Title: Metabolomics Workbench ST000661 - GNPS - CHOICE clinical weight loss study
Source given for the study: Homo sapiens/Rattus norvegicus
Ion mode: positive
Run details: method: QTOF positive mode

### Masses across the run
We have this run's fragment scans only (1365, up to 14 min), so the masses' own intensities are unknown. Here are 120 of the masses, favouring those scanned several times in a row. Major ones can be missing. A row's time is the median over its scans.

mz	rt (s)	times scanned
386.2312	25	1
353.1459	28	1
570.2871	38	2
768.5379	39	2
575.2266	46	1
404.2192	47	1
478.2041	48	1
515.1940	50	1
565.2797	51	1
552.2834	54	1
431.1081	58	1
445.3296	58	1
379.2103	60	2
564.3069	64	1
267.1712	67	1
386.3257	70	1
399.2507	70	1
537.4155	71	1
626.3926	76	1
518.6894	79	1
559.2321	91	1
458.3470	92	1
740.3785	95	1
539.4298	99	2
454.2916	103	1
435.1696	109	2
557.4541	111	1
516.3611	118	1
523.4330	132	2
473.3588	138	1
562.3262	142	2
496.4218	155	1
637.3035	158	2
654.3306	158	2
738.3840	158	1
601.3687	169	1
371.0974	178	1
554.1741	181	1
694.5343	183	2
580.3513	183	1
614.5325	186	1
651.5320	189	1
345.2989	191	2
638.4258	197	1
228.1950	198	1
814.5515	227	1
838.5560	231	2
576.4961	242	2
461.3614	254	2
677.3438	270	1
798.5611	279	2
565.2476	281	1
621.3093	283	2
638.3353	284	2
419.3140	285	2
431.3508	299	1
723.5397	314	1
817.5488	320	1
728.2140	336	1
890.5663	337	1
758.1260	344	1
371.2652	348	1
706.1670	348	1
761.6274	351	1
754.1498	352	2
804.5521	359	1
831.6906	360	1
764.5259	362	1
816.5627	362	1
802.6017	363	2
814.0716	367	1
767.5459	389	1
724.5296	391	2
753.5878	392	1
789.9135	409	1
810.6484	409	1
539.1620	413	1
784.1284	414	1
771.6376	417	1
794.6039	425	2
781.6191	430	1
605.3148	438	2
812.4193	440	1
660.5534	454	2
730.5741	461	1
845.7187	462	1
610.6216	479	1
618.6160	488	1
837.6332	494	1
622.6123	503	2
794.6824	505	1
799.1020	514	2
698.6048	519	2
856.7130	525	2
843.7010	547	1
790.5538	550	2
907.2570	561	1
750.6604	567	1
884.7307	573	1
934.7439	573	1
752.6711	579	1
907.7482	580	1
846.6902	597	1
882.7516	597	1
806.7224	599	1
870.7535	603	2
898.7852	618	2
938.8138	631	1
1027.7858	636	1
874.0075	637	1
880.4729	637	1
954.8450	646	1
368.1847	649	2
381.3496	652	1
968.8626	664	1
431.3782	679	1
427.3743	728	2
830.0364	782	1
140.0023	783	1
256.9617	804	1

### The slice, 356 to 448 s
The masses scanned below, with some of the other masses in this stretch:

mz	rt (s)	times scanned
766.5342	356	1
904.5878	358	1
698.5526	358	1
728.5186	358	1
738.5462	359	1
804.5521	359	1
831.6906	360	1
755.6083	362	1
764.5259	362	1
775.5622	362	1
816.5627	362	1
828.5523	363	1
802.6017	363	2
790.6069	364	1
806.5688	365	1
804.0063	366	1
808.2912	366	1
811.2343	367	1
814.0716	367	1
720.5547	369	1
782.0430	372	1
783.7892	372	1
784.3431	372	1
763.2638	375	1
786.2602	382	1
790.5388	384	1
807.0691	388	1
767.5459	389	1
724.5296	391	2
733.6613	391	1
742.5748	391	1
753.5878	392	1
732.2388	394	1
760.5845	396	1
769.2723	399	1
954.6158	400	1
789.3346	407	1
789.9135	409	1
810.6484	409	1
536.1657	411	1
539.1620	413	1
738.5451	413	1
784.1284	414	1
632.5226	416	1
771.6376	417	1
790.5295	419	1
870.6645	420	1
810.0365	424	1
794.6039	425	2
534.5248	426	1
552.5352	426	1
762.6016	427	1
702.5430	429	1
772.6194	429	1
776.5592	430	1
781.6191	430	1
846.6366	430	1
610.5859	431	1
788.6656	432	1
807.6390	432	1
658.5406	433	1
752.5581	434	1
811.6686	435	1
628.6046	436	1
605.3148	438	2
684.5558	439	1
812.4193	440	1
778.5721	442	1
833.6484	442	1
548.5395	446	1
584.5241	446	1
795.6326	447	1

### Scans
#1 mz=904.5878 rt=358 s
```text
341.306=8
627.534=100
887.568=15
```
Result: C47H87NO13P+; most likely C47H83O13P as [M+NH4]+. No structure assigned.
Fragment ions: 887.568 = C47H84O13P+ (loss of NH3) | 627.534 = C41H71O4+ | 341.306 = C21H41O3+

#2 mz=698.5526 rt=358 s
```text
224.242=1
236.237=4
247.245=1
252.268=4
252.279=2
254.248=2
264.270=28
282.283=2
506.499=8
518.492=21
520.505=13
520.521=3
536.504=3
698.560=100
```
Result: Lipid: HexCer 18:1;O2/16:1 (C40H75NO8, [M+H]+).
Fragment ions: 698.560 = C40H76NO8+ (precursor) | 536.504 = C34H66NO3+ | 518.492 = C34H64NO2+ | 264.270 = C18H34N+ | 254.248 = C16H32NO+ | 252.268 = C17H34N+ | 236.237 = C16H30N+

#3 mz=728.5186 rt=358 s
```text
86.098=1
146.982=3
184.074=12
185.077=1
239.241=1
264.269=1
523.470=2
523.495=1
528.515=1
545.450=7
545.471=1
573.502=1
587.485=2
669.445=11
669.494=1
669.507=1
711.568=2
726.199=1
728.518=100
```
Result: Tentative composition C38H76NNaO8P+.
Fragment ions: 728.518 = C38H76NNaO8P+ (precursor) | 669.445 = C35H67NaO8P+ (loss of C3H9N) | 573.502 = C34H70O4P+ | 264.269 = C18H34N+ | 146.982 = C2H5NaO4P+

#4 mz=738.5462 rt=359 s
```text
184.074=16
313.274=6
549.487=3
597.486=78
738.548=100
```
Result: Likely the lipid HexCer 34:1;O3 (C40H77NO9, [M+Na]+). This ion alone may not settle the call.
Fragment ions: 738.548 = C40H77NNaO9+ (precursor) | 313.274 = C19H37O3+

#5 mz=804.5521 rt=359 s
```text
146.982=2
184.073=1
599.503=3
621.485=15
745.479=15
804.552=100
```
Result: C44H80NNaO8P+; most likely C44H80NO8P as [M+Na]+. No structure assigned. Likely class: Glycerophospholipids.
Fragment ions: 804.552 = C44H80NNaO8P+ (precursor) | 745.479 = C41H71NaO8P+ (loss of C3H9N) | 146.982 = C2H5NaO4P+

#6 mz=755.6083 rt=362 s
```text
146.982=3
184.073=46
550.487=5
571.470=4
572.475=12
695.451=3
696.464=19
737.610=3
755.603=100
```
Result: C43H84N2O6P+; most likely C43H83N2O6P as [M+H]+. No structure assigned.
Fragment ions: 755.603 = C43H84N2O6P+ (precursor) | 184.073 = C5H15NO4P+

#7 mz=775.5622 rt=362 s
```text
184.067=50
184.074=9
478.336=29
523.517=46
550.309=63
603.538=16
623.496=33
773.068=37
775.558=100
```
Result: Tentative composition C41H80N2O9P+. This scan alone may not settle the call.

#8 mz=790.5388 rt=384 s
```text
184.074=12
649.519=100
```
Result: Tentative composition C45H77NO8P+. Likely class: Glycerophospholipids.
Fragment ions: 649.519 = C43H69O4+ | 184.074 = C5H15NO4P+

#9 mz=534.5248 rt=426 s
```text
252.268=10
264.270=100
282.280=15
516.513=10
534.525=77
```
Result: Composition C35H68NO2+; not identified further. Likely class: Sphingolipids.
Fragment ions: 534.525 = C35H68NO2+ (precursor) | 516.513 = C35H66NO+ (loss of H2O) | 282.280 = C18H36NO+ | 264.270 = C18H34N+ | 252.268 = C17H34N+

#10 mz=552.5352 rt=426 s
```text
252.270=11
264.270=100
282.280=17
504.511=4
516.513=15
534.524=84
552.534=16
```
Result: Lipid: Cer 18:1;O2/17:0 (C35H69NO3, [M+H]+).
Fragment ions: 552.534 = C35H70NO3+ (precursor) | 534.524 = C35H68NO2+ (loss of H2O) | 516.513 = C35H66NO+ (loss of 2 H2O) | 282.280 = C18H36NO+ | 264.270 = C18H34N+ | 252.270 = C17H34N+

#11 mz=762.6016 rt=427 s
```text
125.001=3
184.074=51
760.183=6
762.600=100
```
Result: PC 34:0, C42H84NO8P, [M+H]+; phosphatidylcholine by its class-specific fragments. Sum composition; the individual chains are not resolved.
Fragment ions: 762.600 = C42H85NO8P+ (precursor) | 184.074 = C5H15NO4P+ | 125.001 = C2H6O4P+

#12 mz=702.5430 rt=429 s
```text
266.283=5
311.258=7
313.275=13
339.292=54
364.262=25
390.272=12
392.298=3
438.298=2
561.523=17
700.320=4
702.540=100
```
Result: C39H77NO7P+; most likely C39H76NO7P as [M+H]+. No structure assigned. Likely class: Glycerophospholipids.
Fragment ions: 702.540 = C39H77NO7P+ (precursor) | 561.523 = C37H69O3+ | 438.298 = C21H45NO6P+ | 339.292 = C21H39O3+ | 313.275 = C19H37O3+ | 311.258 = C19H35O3+ | 266.283 = C18H36N+

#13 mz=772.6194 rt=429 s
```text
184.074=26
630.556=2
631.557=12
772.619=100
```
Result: [M+H]+ of PC O-36:2, C44H86NO7P (rule-based lipid annotation).
Fragment ions: 772.619 = C44H87NO7P+ (precursor) | 630.556 = C37H77NO4P+ | 184.074 = C5H15NO4P+

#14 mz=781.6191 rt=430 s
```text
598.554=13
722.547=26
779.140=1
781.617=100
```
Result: C43H87N2NaO6P+; most likely C43H87N2O6P as [M+Na]+. No structure assigned.
Fragment ions: 781.617 = C43H87N2NaO6P+ (precursor) | 722.547 = C40H78NNaO6P+ (loss of C3H9N)

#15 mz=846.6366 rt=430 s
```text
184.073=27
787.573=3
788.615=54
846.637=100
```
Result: [M+H]+ of PC O-42:7, C50H88NO7P (rule-based lipid annotation).
Fragment ions: 846.637 = C50H89NO7P+ (precursor) | 184.073 = C5H15NO4P+

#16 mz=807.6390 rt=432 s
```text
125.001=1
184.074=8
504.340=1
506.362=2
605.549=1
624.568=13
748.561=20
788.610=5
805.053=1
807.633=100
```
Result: Lipid SM 40:2;O2 (C45H89N2O6P, [M+Na]+); chains and positions are not fixed.
Fragment ions: 807.633 = C45H89N2NaO6P+ (precursor) | 748.561 = C42H80NNaO6P+ (loss of C3H9N) | 624.568 = C40H75NNaO2+ | 504.340 = C24H52NNaO6P+

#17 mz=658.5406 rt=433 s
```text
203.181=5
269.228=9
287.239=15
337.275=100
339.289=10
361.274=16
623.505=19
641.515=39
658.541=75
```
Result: The fragments point to diacylglycerol: DG 18:2_20:4, C41H68O5, [M+NH4]+.
Fragment ions: 658.541 = C41H72NO5+ (precursor) | 641.515 = C41H69O5+ (loss of NH3) | 623.505 = C41H67O4+ (loss of H2O + NH3) | 361.274 = C23H37O3+ | 339.289 = C21H39O3+ | 337.275 = C21H37O3+ | 287.239 = C20H31O+ | 269.228 = C20H29+ | 203.181 = C15H23+

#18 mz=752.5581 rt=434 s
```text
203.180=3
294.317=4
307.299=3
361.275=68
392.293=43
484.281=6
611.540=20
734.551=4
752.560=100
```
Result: Lipid PE O-38:5 (C43H78NO7P, [M+H]+); chains and positions are not fixed.
Fragment ions: 752.560 = C43H79NO7P+ (precursor) | 734.551 = C43H77NO6P+ (loss of H2O) | 611.540 = C41H71O3+ | 484.281 = C25H43NO6P+ | 361.275 = C23H37O3+ | 307.299 = C21H39O+ | 294.317 = C20H40N+ | 203.180 = C15H23+

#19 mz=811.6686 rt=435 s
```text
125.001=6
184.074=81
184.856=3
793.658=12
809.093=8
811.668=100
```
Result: [M+H]+ of SM 42:3;O2, C47H91N2O6P (rule-based lipid annotation). Only the total of carbons and double bonds is known.
Fragment ions: 811.668 = C47H92N2O6P+ (precursor) | 793.658 = C47H90N2O5P+ (loss of H2O) | 184.074 = C5H15NO4P+ | 125.001 = C2H6O4P+

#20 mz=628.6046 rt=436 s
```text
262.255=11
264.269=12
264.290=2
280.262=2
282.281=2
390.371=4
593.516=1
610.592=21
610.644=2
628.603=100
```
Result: Level 3: Cer 42:3;O2 | C42H79NO3 | [M+H-H2O]+.
Fragment ions: 628.603 = C42H78NO2+ (precursor) | 610.592 = C42H76NO+ (loss of H2O) | 282.281 = C18H36NO+ | 280.262 = C18H34NO+ | 264.269 = C18H34N+ | 262.255 = C18H32N+

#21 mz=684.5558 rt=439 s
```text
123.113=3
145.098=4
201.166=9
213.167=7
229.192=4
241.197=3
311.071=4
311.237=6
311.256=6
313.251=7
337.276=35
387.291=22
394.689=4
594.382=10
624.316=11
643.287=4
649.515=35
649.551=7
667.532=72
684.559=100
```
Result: Lipid: DG 18:2_22:5 (C43H70O5, [M+NH4]+).
Fragment ions: 684.559 = C43H74NO5+ (precursor) | 667.532 = C43H71O5+ (loss of NH3) | 387.291 = C25H39O3+ | 337.276 = C21H37O3+ | 311.237 = C22H31O+

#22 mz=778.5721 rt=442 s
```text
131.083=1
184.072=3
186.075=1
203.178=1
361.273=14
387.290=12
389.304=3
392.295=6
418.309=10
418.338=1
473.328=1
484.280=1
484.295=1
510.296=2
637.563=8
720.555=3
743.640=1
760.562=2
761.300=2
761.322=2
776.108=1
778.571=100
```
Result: Composition C45H81NO7P+; not identified further. Likely class: Glycerophospholipids.
Fragment ions: 778.571 = C45H81NO7P+ (precursor) | 760.562 = C45H79NO6P+ (loss of H2O) | 510.296 = C27H45NO6P+ | 418.309 = C22H45NO4P+ | 389.304 = C25H41O3+ | 387.290 = C25H39O3+ | 361.273 = C23H37O3+

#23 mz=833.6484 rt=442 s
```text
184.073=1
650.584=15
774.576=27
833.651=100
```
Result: Lipid SM 42:3;O2 (C47H91N2O6P, [M+Na]+); chains and positions are not fixed.
Fragment ions: 833.651 = C47H91N2NaO6P+ (precursor) | 774.576 = C44H82NNaO6P+ (loss of C3H9N)

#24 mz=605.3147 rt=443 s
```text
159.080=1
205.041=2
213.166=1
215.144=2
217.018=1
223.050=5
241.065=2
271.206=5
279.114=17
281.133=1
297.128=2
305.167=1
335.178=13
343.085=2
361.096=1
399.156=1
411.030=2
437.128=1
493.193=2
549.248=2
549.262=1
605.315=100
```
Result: Tentative: Bis (2,4-di-tert-butylphenyl) pentaerythritol diphosphite (C33H50O6P2, [M+H]+), c1cc(OP2OCC3(COP(Oc4ccc(C(C)(C)C)cc4C(C)(C)C)OC3)CO2)c(C(C)(C)C)cc1C(C)(C)C, or a close isomer.
Fragment ions: 605.315 = C33H51O6P2+ (precursor) | 335.178 = C19H28O3P+ | 297.128 = C22H17O+ | 271.206 = C19H27O+ | 223.050 = C4H17O6P2+ | 215.144 = C15H19O+ | 159.080 = C11H11O+

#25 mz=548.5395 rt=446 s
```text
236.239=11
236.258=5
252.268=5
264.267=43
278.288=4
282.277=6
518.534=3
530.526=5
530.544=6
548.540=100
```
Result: [M+H-H2O]+ of Cer 18:1;O2/18:0, C36H71NO3 (rule-based lipid annotation).
Fragment ions: 548.540 = C36H70NO2+ (precursor) | 264.267 = C18H34N+ | 252.268 = C17H34N+ | 236.239 = C16H30N+

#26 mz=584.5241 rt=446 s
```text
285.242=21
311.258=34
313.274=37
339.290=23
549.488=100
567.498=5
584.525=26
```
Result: Lipid: DG 32:1 (C35H66O5, [M+NH4]+).
Fragment ions: 584.525 = C35H70NO5+ (precursor) | 567.498 = C35H67O5+ (loss of NH3) | 549.488 = C35H65O4+ (loss of H2O + NH3) | 339.290 = C21H39O3+ | 313.274 = C19H37O3+ | 311.258 = C19H35O3+ | 285.242 = C17H33O3+

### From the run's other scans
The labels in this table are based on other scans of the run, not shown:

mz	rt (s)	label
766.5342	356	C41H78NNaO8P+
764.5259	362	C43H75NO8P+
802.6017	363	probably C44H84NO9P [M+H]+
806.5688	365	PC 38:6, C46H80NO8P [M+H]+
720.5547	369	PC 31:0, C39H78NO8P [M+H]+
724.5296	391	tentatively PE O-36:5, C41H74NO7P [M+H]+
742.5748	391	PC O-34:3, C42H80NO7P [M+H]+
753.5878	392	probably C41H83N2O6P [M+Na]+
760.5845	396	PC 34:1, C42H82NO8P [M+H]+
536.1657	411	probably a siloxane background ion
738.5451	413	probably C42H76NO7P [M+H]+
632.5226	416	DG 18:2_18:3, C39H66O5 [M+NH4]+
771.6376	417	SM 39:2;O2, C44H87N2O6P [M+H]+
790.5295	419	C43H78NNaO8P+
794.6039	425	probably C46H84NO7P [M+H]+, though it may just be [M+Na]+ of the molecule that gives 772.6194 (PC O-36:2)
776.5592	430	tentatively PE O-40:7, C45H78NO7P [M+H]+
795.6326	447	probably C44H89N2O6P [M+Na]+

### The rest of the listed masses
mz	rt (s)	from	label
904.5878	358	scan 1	probably C47H83O13P [M+NH4]+
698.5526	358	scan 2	HexCer 18:1;O2/16:1, C40H75NO8 [M+H]+
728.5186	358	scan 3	tentatively C38H76NNaO8P+
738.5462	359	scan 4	likely HexCer 34:1;O3, C40H77NO9 [M+Na]+
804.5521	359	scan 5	probably C44H80NO8P [M+Na]+
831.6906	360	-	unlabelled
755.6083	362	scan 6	probably C43H83N2O6P [M+H]+
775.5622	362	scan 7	tentatively C41H80N2O9P+
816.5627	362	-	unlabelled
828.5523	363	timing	probably [M+Na]+ of the molecule that gives 806.5688 (PC 38:6)
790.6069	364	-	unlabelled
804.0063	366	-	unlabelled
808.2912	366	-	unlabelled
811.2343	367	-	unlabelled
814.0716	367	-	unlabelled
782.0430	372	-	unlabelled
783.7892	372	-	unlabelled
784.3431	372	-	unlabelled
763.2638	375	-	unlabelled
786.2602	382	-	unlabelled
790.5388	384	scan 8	tentatively C45H77NO8P+
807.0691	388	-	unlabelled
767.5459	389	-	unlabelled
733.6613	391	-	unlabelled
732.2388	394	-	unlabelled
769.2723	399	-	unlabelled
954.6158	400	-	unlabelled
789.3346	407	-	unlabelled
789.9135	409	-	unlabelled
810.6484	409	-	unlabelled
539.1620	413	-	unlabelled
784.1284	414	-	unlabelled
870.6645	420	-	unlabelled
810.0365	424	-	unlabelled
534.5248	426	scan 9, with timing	probably [M+H-H2O]+ of the molecule that gives 552.5352 (Cer 18:1;O2/17:0)
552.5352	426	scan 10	Cer 18:1;O2/17:0, C35H69NO3 [M+H]+
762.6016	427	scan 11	PC 34:0, C42H84NO8P [M+H]+
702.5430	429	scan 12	probably C39H76NO7P [M+H]+
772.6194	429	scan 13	PC O-36:2, C44H86NO7P [M+H]+
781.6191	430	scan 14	probably C43H87N2O6P [M+Na]+
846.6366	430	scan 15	PC O-42:7, C50H88NO7P [M+H]+
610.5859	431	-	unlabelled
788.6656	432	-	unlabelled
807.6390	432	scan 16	SM 40:2;O2, C45H89N2O6P [M+Na]+
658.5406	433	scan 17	DG 18:2_20:4, C41H68O5 [M+NH4]+
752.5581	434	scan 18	PE O-38:5, C43H78NO7P [M+H]+
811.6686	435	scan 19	SM 42:3;O2, C47H91N2O6P [M+H]+
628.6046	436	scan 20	Cer 42:3;O2, C42H79NO3 [M+H-H2O]+
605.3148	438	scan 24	tentatively Bis (2,4-di-tert-butylphenyl) pentaerythritol diphosphite or an isomer, C33H50O6P2 [M+H]+, usually a lab contaminant
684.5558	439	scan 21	DG 18:2_22:5, C43H70O5 [M+NH4]+
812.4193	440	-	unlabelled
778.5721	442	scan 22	C45H81NO7P+
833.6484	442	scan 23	SM 42:3;O2, C47H91N2O6P [M+Na]+
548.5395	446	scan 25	Cer 18:1;O2/18:0, C36H71NO3 [M+H-H2O]+
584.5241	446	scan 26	DG 32:1, C35H66O5 [M+NH4]+

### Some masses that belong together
- At 365 s, 2 masses probably come from one molecule, PC 38:6 (C46H80NO8P): 806.5688 [M+H]+ and 828.5523 [M+Na]+.
- At 426 s, 2 masses probably come from one molecule, Cer 18:1;O2/17:0 (C35H69NO3): 552.5352 [M+H]+ and 534.5248 [M+H-H2O]+.